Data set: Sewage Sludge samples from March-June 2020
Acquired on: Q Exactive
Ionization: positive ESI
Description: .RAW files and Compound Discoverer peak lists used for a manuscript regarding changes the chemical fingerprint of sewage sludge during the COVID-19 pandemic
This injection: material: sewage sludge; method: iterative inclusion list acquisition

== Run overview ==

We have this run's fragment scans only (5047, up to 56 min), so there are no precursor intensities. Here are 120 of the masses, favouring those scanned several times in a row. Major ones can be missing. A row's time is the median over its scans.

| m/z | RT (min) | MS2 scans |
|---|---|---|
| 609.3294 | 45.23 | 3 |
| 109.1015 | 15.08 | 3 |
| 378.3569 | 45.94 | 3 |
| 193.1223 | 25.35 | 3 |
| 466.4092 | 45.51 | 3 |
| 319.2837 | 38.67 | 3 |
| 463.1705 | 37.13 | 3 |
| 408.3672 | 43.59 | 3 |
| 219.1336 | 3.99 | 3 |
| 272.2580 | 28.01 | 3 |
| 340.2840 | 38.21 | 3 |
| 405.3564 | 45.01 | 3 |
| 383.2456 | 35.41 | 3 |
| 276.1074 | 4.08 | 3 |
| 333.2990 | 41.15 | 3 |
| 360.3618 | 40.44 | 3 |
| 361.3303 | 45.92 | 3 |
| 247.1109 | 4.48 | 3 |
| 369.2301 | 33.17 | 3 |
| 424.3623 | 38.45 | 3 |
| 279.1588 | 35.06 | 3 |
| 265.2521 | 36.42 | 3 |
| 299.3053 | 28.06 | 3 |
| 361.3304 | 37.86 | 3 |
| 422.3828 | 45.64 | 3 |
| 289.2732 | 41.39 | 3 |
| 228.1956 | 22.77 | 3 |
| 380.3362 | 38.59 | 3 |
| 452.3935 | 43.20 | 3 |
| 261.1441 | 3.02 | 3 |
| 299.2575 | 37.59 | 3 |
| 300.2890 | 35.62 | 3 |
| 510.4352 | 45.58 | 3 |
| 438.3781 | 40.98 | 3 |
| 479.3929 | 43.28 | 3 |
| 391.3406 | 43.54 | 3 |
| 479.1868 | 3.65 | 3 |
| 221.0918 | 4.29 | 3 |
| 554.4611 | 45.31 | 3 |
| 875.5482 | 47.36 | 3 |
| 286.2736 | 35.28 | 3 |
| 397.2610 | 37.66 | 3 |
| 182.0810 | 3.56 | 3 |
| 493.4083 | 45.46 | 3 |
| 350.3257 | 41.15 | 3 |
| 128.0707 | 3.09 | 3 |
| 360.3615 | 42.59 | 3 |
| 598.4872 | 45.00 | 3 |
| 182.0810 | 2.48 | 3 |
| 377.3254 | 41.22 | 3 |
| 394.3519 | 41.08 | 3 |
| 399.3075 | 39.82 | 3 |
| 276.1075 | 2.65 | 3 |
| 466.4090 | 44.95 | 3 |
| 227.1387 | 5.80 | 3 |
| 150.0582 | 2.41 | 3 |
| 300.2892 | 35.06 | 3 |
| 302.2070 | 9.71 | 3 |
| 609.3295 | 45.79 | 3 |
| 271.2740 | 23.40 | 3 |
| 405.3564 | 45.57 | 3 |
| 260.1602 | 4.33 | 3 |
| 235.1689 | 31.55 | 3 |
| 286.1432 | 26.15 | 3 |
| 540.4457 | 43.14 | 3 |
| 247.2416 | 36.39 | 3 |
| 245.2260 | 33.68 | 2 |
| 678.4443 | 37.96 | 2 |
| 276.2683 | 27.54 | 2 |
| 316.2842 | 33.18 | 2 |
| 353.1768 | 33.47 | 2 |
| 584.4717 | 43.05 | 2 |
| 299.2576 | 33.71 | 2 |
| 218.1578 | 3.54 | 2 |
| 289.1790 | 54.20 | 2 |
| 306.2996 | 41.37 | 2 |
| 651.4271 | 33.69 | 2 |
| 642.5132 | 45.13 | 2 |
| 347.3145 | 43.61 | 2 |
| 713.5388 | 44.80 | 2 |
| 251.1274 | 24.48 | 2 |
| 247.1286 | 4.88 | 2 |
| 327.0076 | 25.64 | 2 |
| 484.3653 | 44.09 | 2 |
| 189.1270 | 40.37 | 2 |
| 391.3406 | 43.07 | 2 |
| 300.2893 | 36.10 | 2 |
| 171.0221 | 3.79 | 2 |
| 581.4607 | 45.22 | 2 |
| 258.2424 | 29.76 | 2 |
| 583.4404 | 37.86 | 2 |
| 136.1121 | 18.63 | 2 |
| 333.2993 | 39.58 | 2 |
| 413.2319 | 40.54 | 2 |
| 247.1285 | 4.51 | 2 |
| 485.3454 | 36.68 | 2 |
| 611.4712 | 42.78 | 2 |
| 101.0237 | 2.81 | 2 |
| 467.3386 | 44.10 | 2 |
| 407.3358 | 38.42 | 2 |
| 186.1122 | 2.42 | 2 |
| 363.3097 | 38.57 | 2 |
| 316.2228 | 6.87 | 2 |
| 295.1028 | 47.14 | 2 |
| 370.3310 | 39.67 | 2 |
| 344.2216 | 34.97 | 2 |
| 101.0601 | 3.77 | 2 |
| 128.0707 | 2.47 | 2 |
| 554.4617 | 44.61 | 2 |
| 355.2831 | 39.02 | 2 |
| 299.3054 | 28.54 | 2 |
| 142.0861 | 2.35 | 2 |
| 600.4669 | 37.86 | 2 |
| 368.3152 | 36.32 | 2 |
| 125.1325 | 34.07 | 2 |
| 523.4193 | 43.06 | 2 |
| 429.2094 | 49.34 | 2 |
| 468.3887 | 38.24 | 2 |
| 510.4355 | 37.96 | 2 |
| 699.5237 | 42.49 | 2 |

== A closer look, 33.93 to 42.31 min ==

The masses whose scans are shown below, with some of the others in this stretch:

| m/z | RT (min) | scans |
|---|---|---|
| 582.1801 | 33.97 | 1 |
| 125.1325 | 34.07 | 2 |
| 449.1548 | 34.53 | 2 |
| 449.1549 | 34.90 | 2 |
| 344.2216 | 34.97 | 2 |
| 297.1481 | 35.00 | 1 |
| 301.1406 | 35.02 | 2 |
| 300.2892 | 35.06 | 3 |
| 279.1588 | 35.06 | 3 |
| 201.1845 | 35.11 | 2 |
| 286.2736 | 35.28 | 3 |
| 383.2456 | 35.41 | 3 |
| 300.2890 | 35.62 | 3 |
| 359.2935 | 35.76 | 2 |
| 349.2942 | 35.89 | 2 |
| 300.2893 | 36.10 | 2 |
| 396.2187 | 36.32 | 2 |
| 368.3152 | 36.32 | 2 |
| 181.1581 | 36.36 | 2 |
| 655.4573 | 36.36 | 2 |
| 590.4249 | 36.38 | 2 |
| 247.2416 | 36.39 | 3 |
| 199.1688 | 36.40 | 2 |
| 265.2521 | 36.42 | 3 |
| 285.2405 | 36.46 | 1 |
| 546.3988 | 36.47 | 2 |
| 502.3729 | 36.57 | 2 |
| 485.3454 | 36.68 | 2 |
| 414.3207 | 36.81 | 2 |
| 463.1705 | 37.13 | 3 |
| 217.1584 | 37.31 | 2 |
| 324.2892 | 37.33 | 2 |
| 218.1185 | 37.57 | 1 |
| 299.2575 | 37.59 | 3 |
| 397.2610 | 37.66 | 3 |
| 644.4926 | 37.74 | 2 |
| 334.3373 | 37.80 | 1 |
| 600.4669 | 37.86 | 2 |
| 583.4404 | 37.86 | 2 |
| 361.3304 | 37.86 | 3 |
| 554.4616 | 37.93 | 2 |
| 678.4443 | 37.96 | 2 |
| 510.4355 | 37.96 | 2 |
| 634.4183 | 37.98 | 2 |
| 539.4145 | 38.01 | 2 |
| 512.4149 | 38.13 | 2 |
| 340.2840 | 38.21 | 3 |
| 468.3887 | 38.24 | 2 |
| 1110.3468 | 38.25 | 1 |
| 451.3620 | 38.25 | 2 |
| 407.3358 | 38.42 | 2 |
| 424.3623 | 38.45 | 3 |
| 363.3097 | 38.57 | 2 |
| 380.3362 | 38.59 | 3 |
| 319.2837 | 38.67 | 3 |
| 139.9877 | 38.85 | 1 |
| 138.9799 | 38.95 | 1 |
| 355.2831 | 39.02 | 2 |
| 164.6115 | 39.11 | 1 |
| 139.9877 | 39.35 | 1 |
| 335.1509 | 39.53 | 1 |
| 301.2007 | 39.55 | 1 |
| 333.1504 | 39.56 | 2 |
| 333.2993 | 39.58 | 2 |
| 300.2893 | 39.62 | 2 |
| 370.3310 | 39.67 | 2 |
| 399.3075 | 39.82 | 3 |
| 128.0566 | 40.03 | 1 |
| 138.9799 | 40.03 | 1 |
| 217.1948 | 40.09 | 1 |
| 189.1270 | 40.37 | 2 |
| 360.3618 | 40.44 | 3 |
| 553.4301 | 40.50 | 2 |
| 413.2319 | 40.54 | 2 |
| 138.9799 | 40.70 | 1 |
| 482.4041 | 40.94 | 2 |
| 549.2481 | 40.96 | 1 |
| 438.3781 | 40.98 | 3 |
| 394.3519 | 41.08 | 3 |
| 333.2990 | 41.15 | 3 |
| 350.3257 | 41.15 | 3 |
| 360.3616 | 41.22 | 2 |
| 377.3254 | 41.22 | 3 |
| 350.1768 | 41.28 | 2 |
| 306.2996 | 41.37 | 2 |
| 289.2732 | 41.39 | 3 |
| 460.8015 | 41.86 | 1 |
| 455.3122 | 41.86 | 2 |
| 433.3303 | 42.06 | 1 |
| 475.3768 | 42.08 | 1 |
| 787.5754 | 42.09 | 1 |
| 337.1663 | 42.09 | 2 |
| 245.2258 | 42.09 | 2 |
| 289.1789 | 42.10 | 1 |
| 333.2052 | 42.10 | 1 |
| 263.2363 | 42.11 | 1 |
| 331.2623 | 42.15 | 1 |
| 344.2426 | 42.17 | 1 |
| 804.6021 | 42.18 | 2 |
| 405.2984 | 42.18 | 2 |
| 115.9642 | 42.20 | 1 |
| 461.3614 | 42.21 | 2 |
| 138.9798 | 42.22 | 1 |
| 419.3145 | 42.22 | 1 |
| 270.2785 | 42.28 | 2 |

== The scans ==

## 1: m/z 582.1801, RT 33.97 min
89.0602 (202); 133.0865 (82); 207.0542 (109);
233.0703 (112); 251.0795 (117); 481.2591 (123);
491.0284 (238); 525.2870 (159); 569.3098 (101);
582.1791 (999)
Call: Low-mass fragments fit 133.0865 C6H13O3+, 89.0602 C4H9O2+.

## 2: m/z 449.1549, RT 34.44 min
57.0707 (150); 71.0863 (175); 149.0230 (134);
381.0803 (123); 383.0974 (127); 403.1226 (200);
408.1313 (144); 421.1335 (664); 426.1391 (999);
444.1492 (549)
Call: Unknown.

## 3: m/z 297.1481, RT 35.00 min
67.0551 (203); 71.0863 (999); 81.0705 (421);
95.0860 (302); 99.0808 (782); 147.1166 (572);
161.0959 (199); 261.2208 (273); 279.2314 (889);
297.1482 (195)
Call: Tentative composition C19H21O3+. This spectrum alone may not be enough to confirm it.
Peak formulas, by exact mass: 297.1482 C19H21O3+ (precursor); 161.0959 C11H13O+; 147.1166 C11H15+; 99.0808 C6H11O+; 95.0860 C7H11+; 81.0705 C6H9+; 71.0863 C5H11+; 67.0551 C5H7+
Possible structures for C19H20O3 [M+H]+ (probability): Platyphyllenone, O=C(C=CCCc1ccc(O)cc1)CCc1ccc(O)cc1 (0.23); none of these (0.77)

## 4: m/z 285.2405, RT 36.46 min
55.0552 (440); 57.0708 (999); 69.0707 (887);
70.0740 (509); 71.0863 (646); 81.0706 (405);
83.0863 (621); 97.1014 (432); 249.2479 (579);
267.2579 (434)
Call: Low-mass fragments fit 83.0863 C6H11+, 81.0706 C6H9+.

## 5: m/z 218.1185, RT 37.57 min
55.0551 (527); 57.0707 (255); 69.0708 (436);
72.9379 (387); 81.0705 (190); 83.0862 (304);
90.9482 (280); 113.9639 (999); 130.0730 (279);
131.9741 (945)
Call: Low-mass fragments fit 83.0862 C6H11+, 81.0705 C6H9+.

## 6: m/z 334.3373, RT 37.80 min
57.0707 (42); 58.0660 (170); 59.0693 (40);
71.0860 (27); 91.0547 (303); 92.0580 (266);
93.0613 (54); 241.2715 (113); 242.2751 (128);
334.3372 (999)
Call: Low-mass fragments fit 91.0547 C7H7+, 71.0860 C5H11+.

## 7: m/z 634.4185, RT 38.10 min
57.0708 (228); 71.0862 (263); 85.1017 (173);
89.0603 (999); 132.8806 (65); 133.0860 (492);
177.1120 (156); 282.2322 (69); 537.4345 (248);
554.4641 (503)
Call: Losses from the precursor: SO3 to 554.4641. Low-mass fragments fit 133.0860 C6H13O3+, 89.0603 C4H9O2+, 85.1017 C6H13+, 71.0862 C5H11+.

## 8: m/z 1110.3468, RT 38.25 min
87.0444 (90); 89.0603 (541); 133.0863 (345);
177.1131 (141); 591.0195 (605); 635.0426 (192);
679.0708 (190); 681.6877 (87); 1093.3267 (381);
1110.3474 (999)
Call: Losses from the precursor: NH3 to 1093.3267. Low-mass fragments fit 133.0863 C6H13O3+, 89.0603 C4H9O2+, 87.0444 C4H7O2+.

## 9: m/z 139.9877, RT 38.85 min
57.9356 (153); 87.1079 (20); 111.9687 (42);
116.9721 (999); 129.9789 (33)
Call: Reads as inorganic or metal-containing ion.

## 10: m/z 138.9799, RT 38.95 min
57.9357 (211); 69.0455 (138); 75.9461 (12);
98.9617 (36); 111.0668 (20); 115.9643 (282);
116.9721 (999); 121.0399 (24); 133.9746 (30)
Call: Reads as inorganic or metal-containing ion.

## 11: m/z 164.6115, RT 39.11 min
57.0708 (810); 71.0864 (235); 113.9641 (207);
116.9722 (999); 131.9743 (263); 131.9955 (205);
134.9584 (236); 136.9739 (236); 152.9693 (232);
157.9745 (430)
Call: Reads as inorganic or metal-containing ion.

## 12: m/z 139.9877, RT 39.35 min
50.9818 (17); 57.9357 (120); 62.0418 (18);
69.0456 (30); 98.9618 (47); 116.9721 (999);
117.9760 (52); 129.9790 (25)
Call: Reads as inorganic or metal-containing ion.

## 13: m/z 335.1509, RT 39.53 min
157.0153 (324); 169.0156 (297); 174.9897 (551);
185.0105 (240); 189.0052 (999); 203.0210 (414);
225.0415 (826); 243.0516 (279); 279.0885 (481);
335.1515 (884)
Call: Probably not a sample metabolite as such: nickel adduct ion, NiC18H29O2+.

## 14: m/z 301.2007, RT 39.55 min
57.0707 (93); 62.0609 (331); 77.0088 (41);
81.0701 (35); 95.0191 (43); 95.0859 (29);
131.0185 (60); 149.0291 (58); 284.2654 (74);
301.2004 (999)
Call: Low-mass fragments fit 95.0859 C7H11+, 81.0701 C6H9+.

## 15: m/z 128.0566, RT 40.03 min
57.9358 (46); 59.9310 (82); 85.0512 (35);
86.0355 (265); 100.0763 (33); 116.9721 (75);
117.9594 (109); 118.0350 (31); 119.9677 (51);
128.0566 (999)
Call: Tentatively Ammeline, Nc1nc(N)nc(O)n1 or a related isomer (C3H5N5O, [M+H]+).

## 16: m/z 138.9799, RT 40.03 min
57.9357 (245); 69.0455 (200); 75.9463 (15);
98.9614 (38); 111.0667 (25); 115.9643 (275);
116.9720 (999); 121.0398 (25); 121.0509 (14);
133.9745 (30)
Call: Reads as inorganic or metal-containing ion.

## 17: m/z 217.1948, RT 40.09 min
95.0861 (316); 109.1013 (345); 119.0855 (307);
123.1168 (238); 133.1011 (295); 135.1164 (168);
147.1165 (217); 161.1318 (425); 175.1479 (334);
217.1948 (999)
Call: Ion formula C16H25+; adduct and structure open.
Peak formulas, by exact mass: 217.1948 C16H25+ (precursor); 175.1479 C13H19+ (C3H6 lost); 147.1165 C11H15+ (C5H10 lost); 135.1164 C10H15+ (C6H10 lost); 133.1011 C10H13+ (C6H12 lost); 123.1168 C9H15+ (C7H10 lost); 119.0855 C9H11+ (C7H14 lost); 109.1013 C8H13+; 95.0861 C7H11+

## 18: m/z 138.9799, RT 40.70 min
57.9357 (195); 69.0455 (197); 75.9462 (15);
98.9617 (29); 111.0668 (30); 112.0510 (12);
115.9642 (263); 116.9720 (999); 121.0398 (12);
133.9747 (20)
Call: Reads as inorganic or metal-containing ion.

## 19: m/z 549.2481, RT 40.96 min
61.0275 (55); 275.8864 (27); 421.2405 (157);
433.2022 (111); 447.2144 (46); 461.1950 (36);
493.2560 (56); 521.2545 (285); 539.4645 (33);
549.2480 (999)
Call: Losses from the precursor: CO to 521.2545.

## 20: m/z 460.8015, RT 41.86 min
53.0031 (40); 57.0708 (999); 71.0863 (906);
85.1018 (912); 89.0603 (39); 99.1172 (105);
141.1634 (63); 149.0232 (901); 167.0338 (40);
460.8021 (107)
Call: Low-mass fragments fit 99.1172 C7H15+, 85.1018 C6H13+.

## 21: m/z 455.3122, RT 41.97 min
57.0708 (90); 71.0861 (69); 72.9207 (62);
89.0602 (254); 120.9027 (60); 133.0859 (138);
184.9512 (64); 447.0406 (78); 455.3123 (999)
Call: Tentatively CCCCCCCCCCOC(=O)c1ccccc1C(=O)OCCC(C)CC(C)(C)C or a related isomer (C27H44O4, [M+Na]+). This ion alone may not settle the call.
Peak formulas, by exact mass: 455.3123 C27H44NaO4+ (precursor); 71.0861 C5H11+; 57.0708 C4H9+

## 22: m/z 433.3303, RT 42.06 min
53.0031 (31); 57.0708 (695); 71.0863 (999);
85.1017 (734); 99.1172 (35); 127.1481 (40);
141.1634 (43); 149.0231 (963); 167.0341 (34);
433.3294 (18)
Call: Ion C27H45O4+, likely [M+H]+ of C27H44O4; structure open. Class: Benzene and substituted derivatives.
Peak formulas, by exact mass: 433.3294 C27H45O4+ (precursor); 149.0231 C8H5O3+; 141.1634 C10H21+; 127.1481 C9H19+; 85.1017 C6H13+; 71.0863 C5H11+; 57.0708 C4H9+
Possible structures for C27H44O4 [M+H]+ (probability): CC(C)CCCCCCCOC(=O)c1ccccc1C(=O)OCCCCCCC(C)C (0.14); 2-O-decyl 1-O-nonyl benzene-1,2-dicarboxylate, CCCCCCCCCCOC(=O)c1ccccc1C(=O)OCCCCCCCCC (0.09); none of these (0.77)

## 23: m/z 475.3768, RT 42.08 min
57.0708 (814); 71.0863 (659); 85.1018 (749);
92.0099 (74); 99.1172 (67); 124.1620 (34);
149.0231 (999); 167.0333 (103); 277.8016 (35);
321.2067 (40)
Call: Ion C30H51O4+, likely [M+H]+ of C30H50O4; structure open.
Peak formulas, by exact mass: 149.0231 C8H5O3+; 99.1172 C7H15+; 85.1018 C6H13+; 71.0863 C5H11+; 57.0708 C4H9+
Possible structures for C30H50O4 [M+H]+ (probability): bis(9-methyldecyl) benzene-1,2-dicarboxylate, CC(C)CCCCCCCCOC(=O)c1ccccc1C(=O)OCCCCCCCCC(C)C (0.15); Diundecyl phthalate, CCCCCCCCCCCOC(=O)c1ccccc1C(=O)OCCCCCCCCCCC (0.07); bis(3,7,7-trimethyloctyl) benzene-1,2-dicarboxylate, CC(CCCC(C)(C)C)CCOC(=O)c1ccccc1C(=O)OCCC(C)CCCC(C)(C)C (0.05); none of these (0.73)

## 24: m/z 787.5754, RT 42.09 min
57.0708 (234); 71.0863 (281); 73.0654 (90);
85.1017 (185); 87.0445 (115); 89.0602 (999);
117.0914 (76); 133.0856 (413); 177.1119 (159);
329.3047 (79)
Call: Tentatively CCCCCCCCCCCCCCOCCOCCOCCOCCOCCOCCOCCOCCOCCOCCOCCOCCOCCO or a related isomer (C40H82O14, [M+H]+). Class: Organooxygen compounds.
Peak formulas, by exact mass: 177.1119 C8H17O4+; 133.0856 C6H13O3+; 117.0914 C6H13O2+; 89.0602 C4H9O2+; 87.0445 C4H7O2+; 85.1017 C6H13+; 73.0654 C4H9O+; 71.0863 C5H11+; 57.0708 C4H9+
Possible structures for C40H82O14 [M+H]+ (probability): CCCCCCCCCCCCCCOCCOCCOCCOCCOCCOCCOCCOCCOCCOCCOCCOCCOCCO (0.41); none of these (0.59)

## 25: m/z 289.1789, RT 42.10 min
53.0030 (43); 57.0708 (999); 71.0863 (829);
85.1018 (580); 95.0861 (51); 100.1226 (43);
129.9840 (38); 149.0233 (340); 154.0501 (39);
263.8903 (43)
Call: Tentative composition C18H25O3+. This scan alone may not settle the call.
Peak formulas, by exact mass: 149.0233 C8H5O3+; 95.0861 C7H11+; 85.1018 C6H13+; 71.0863 C5H11+; 57.0708 C4H9+; 53.0030 C3HO+

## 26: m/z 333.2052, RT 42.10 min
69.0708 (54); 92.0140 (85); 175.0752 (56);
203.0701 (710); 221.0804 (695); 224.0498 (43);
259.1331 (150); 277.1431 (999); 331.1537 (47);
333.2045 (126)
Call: Ion formula C20H29O4+; adduct and structure open.

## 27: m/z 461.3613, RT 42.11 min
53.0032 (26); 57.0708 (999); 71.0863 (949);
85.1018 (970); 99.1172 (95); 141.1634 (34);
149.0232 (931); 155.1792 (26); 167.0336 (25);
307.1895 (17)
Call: Tentatively CC(C)CCCCCCCCOC(=O)c1ccccc1C(=O)OCCCCCCCC(C)C or a related isomer (C29H48O4, [M+H]+).
Peak formulas, by exact mass: 149.0232 C8H5O3+; 99.1172 C7H15+; 85.1018 C6H13+; 71.0863 C5H11+; 57.0708 C4H9+
Possible structures for C29H48O4 [M+H]+ (probability): CC(C)CCCCCCCCOC(=O)c1ccccc1C(=O)OCCCCCCCC(C)C (0.16); 1-O-decyl 2-O-undecyl benzene-1,2-dicarboxylate, CCCCCCCCCCCOC(=O)c1ccccc1C(=O)OCCCCCCCCCC (0.08); CC(C)CCCCCCCCCCOC(=O)c1ccccc1C(=O)OCCCCCC(C)C (0.05); 1-O-decyl 2-O-(9-methyldecyl) benzene-1,2-dicarboxylate, CCCCCCCCCCOC(=O)c1ccccc1C(=O)OCCCCCCCCC(C)C (0.04); 2-O-(8-methylnonyl) 1-O-undecyl benzene-1,2-dicarboxylate, CCCCCCCCCCCOC(=O)c1ccccc1C(=O)OCCCCCCCC(C)C (0.03); none of these (0.64)

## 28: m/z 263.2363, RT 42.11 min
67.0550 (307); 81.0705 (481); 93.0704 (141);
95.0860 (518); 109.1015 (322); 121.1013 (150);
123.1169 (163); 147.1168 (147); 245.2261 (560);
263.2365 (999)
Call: Ion formula C18H31O+; adduct and structure open. Class: Fatty Acyls.
Peak formulas, by exact mass: 263.2365 C18H31O+ (precursor); 147.1168 C11H15+; 123.1169 C9H15+; 121.1013 C9H13+; 109.1015 C8H13+; 95.0860 C7H11+; 93.0704 C7H9+; 81.0705 C6H9+; 67.0550 C5H7+

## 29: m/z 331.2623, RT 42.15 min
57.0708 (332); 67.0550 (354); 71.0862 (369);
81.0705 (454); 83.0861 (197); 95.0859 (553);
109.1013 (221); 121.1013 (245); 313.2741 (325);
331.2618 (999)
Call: Ranked ion formulas (unconfirmed): C22H35O2+ 0.48. Low-mass fragments fit 121.1013 C9H13+, 109.1013 C8H13+, 95.0859 C7H11+, 83.0861 C6H11+, 81.0705 C6H9+, 71.0862 C5H11+.

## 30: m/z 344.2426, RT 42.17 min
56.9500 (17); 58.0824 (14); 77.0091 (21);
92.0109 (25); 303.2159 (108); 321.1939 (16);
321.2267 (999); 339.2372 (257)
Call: Tentative composition C18H34NO5+. Much of the strong signal is not assigned to this ion.

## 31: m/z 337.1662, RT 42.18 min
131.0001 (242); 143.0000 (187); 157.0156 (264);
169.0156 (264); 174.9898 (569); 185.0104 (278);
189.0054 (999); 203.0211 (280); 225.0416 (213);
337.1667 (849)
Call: Reads as metal adduct ion.

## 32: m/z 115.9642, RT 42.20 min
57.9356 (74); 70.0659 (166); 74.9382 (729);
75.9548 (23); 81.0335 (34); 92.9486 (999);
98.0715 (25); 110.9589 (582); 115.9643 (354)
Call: Reads as inorganic or metal-containing ion.

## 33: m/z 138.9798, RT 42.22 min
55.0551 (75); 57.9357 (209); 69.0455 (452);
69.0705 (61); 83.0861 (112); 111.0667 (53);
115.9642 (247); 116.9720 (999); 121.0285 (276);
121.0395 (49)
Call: Reads as inorganic or metal-containing ion.

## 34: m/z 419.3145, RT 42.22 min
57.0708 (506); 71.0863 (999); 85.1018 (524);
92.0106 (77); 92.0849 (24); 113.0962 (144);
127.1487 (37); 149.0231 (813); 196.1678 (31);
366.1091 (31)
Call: Low-mass fragments fit 113.0962 C7H13O+, 85.1018 C6H13+.

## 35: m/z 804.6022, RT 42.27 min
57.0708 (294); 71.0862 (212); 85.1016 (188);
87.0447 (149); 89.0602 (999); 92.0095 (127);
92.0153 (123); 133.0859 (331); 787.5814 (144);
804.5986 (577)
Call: Low-mass fragments fit 133.0859 C6H13O3+, 89.0602 C4H9O2+, 87.0447 C4H7O2+, 85.1016 C6H13+, 71.0862 C5H11+.

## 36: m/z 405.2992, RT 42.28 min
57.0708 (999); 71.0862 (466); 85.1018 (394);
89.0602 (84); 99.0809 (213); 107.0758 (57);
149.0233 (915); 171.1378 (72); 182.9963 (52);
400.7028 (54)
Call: Ion C25H41O4+, likely [M+H]+ of C25H40O4; structure open. Class: Benzene and substituted derivatives.
Peak formulas, by exact mass: 171.1378 C10H19O2+; 149.0233 C8H5O3+; 99.0809 C6H11O+; 85.1018 C6H13+; 71.0862 C5H11+; 57.0708 C4H9+
Possible structures for C25H40O4 [M+H]+ (probability): 1-O-heptyl 2-O-(8-methylnonyl) benzene-1,2-dicarboxylate, CCCCCCCOC(=O)c1ccccc1C(=O)OCCCCCCCC(C)C (0.20); CC(C)CCCCCCCOC(=O)c1ccccc1C(=O)OCCCCC(C)C (in silico) (0.10); CC(C)CCCCCCOC(=O)c1ccccc1C(=O)OCCCCCC(C)C (0.05); CCCCCCCCCCOC(=O)c1ccccc1C(=O)OC(C(C)C)C(C)C (0.04); none of these (0.61)

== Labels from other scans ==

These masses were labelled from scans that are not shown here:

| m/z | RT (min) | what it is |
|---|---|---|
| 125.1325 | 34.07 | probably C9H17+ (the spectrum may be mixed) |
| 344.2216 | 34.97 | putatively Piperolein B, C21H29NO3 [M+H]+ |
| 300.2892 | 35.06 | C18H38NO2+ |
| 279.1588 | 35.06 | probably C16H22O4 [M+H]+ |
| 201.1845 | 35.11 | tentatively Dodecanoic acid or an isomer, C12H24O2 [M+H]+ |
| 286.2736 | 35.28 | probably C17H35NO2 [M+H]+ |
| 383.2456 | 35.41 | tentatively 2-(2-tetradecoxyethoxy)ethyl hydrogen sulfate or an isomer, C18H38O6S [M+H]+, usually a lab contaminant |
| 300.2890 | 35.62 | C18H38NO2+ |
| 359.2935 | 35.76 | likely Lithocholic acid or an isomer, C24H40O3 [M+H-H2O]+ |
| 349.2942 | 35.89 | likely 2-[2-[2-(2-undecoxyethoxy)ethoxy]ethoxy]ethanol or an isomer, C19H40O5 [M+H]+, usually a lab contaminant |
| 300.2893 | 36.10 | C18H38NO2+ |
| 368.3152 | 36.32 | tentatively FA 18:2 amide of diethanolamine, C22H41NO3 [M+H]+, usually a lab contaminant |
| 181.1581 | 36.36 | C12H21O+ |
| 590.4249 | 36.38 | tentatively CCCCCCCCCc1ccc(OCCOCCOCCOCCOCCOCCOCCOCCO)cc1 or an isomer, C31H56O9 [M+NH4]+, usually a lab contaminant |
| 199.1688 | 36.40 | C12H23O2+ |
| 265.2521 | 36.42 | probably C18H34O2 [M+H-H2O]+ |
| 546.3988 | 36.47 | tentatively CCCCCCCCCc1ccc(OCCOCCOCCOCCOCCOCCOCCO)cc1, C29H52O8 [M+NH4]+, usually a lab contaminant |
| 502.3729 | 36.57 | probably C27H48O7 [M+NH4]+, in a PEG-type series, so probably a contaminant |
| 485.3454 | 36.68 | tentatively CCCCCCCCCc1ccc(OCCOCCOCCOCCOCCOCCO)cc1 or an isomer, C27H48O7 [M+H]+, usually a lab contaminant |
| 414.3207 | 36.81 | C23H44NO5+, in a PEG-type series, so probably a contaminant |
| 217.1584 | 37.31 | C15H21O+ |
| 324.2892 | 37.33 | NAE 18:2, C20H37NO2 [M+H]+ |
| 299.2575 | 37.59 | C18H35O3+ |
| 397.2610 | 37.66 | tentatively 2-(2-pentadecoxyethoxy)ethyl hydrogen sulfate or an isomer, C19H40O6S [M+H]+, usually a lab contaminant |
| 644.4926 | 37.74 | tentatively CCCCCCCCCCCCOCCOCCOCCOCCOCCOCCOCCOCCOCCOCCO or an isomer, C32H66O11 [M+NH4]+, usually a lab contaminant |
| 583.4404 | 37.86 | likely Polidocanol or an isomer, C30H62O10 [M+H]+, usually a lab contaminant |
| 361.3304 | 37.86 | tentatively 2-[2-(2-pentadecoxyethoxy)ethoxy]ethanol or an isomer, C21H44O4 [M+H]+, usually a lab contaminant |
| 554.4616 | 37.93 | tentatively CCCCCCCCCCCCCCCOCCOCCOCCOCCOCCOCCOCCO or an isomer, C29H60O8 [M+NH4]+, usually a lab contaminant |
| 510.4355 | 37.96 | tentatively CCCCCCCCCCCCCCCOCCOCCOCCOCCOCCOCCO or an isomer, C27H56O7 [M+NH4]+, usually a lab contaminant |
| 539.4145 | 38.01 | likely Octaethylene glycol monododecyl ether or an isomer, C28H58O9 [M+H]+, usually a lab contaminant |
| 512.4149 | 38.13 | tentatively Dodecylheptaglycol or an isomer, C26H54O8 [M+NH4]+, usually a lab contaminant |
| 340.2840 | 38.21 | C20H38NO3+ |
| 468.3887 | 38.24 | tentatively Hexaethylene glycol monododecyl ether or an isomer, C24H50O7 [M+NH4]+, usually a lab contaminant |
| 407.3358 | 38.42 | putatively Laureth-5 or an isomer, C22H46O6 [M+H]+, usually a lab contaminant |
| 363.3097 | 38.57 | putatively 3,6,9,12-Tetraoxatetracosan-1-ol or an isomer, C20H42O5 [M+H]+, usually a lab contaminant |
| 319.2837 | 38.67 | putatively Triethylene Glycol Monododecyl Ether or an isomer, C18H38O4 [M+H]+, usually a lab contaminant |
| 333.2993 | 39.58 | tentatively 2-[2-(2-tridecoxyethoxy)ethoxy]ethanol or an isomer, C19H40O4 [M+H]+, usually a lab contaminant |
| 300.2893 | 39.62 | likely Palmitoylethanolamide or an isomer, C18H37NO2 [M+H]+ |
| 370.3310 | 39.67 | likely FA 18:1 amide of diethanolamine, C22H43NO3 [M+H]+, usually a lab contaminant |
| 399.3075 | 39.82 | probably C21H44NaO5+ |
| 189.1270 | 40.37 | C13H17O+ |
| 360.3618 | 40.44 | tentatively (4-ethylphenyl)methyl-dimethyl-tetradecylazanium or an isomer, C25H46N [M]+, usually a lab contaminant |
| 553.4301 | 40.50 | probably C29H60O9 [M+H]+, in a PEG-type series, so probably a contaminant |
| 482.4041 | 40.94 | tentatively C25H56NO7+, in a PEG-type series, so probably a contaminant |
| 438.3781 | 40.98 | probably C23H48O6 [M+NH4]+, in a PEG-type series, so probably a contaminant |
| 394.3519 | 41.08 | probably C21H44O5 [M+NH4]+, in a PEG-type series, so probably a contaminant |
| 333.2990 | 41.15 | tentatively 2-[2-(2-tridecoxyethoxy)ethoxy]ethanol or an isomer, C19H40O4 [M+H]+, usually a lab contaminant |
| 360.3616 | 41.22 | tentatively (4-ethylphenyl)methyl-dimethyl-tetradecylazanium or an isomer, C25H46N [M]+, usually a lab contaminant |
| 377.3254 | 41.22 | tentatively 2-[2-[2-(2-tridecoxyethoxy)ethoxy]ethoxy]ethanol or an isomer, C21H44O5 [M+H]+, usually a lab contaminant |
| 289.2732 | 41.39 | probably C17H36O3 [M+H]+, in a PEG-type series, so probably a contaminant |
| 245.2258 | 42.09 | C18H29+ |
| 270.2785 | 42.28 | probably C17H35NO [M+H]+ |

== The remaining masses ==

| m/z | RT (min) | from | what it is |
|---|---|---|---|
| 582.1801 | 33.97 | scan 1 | unassigned |
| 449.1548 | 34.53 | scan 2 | unassigned |
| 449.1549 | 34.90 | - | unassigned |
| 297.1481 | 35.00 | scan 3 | tentatively C19H21O3+ |
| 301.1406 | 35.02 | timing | probably [M+Na]+ of the molecule that gives 279.1588 (C16H22O4) |
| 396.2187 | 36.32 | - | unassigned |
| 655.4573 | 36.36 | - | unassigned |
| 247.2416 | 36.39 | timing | probably [M+H-2H2O]+ of the molecule that gives 265.2521 (C18H34O2) |
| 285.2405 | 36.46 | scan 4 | unassigned |
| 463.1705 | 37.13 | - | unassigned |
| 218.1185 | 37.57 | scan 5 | unassigned |
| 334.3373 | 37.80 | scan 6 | unassigned |
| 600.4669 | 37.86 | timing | probably [M+NH4]+ of the molecule that gives 583.4404 (likely Polidocanol or an isomer), usually a lab contaminant |
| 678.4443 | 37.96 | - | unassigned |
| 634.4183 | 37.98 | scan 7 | unassigned |
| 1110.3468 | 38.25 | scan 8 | unassigned |
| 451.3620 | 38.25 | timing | probably [M+H]+ of the molecule that gives 468.3887 (tentatively Hexaethylene glycol monododecyl ether or an isomer), usually a lab contaminant |
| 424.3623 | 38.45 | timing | probably [M+NH4]+ of the molecule that gives 407.3358 (putatively Laureth-5 or an isomer), usually a lab contaminant |
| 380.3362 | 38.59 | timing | probably [M+NH4]+ of the molecule that gives 363.3097 (putatively 3,6,9,12-Tetraoxatetracosan-1-ol or an isomer), usually a lab contaminant |
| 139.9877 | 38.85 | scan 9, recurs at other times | probably an inorganic or metal-containing ion (perhaps background, or a peak's tail) |
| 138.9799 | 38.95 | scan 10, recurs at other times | probably an inorganic or metal-containing ion (perhaps background, or a peak's tail) |
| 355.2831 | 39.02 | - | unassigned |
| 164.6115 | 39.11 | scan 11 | probably an inorganic or metal-containing ion |
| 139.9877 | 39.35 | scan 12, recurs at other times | probably an inorganic or metal-containing ion (perhaps background, or a peak's tail) |
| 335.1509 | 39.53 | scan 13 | probably a nickel adduct ion |
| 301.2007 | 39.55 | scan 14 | unassigned |
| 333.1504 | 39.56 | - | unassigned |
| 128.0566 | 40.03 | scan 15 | tentatively Ammeline or an isomer, C3H5N5O [M+H]+ |
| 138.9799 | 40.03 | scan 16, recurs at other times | probably an inorganic or metal-containing ion (perhaps background, or a peak's tail) |
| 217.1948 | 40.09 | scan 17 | C16H25+ |
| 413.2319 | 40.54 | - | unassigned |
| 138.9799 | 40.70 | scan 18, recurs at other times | probably an inorganic or metal-containing ion (perhaps background, or a peak's tail) |
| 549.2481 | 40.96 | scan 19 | unassigned |
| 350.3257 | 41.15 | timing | probably [M+NH4]+ of the molecule that gives 333.2990 (tentatively 2-[2-(2-tridecoxyethoxy)ethoxy]ethanol or an isomer), usually a lab contaminant |
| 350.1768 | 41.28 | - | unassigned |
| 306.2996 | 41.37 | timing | probably [M+NH4]+ of the molecule that gives 289.2732 (C17H36O3), in a PEG-type series, so probably a contaminant |
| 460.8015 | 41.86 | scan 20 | unassigned |
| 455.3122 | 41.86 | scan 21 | tentatively CCCCCCCCCCOC(=O)c1ccccc1C(=O)OCCC(C)CC(C)(C)C or an isomer, C27H44O4 [M+Na]+, usually a lab contaminant |
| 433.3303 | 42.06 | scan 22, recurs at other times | probably C27H44O4 [M+H]+ (perhaps background, or a peak's tail) |
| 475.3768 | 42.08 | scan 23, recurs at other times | probably C30H50O4 [M+H]+ (perhaps background, or a peak's tail) |
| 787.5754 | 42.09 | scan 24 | tentatively CCCCCCCCCCCCCCOCCOCCOCCOCCOCCOCCOCCOCCOCCOCCOCCOCCOCCO or an isomer, C40H82O14 [M+H]+, usually a lab contaminant |
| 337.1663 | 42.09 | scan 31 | probably a metal adduct ion |
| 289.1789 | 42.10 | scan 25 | tentatively C18H25O3+ |
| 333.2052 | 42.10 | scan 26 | probably C20H29O4+ |
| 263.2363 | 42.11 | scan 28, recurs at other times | C18H31O+ (perhaps background, or a peak's tail) |
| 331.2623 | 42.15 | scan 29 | unassigned |
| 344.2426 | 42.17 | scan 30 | tentatively C18H34NO5+ (the spectrum may be mixed) |
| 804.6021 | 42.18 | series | likely an ethoxylated polymer, in a series 44.026 Da apart in neutral mass |
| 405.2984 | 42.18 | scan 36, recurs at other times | probably C25H40O4 [M+H]+ (perhaps background, or a peak's tail) |
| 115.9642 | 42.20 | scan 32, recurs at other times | probably an inorganic or metal-containing ion (perhaps background, or a peak's tail) |
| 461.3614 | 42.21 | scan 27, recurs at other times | tentatively CC(C)CCCCCCCCOC(=O)c1ccccc1C(=O)OCCCCCCCC(C)C or an isomer, C29H48O4 [M+H]+, usually a lab contaminant (perhaps background, or a peak's tail) |
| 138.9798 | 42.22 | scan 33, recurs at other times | probably an inorganic or metal-containing ion (perhaps background, or a peak's tail) |
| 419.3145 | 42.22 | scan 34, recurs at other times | unassigned (perhaps background, or a peak's tail) |

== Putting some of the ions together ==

- At 35.06 min, 2 masses probably come from one molecule, C16H22O4: 279.1588 [M+H]+ and 301.1406 [M+Na]+.
- At 36.42 min, 2 masses probably come from one molecule, C18H34O2: 265.2521 [M+H-H2O]+ and 247.2416 [M+H-2H2O]+.
- At 37.86 min, 2 masses probably come from one molecule, likely Polidocanol or an isomer (C30H62O10), usually a lab contaminant: 583.4404 [M+H]+ and 600.4669 [M+NH4]+.
- At 38.24 min, 2 masses probably come from one molecule, tentatively Hexaethylene glycol monododecyl ether or an isomer (C24H50O7), usually a lab contaminant: 468.3887 [M+NH4]+ and 451.3620 [M+H]+.
- At 38.42 min, 2 masses probably come from one molecule, putatively Laureth-5 or an isomer (C22H46O6), usually a lab contaminant: 407.3358 [M+H]+ and 424.3623 [M+NH4]+.
- At 38.57 min, 2 masses probably come from one molecule, putatively 3,6,9,12-Tetraoxatetracosan-1-ol or an isomer (C20H42O5), usually a lab contaminant: 363.3097 [M+H]+ and 380.3362 [M+NH4]+.
- At 41.15 min, 2 masses probably come from one molecule, tentatively 2-[2-(2-tridecoxyethoxy)ethoxy]ethanol or an isomer (C19H40O4), usually a lab contaminant: 333.2990 [M+H]+ and 350.3257 [M+NH4]+.
- At 41.39 min, 2 masses probably come from one molecule, C17H36O3, in a PEG-type series, so probably a contaminant: 289.2732 [M+H]+ and 306.2996 [M+NH4]+.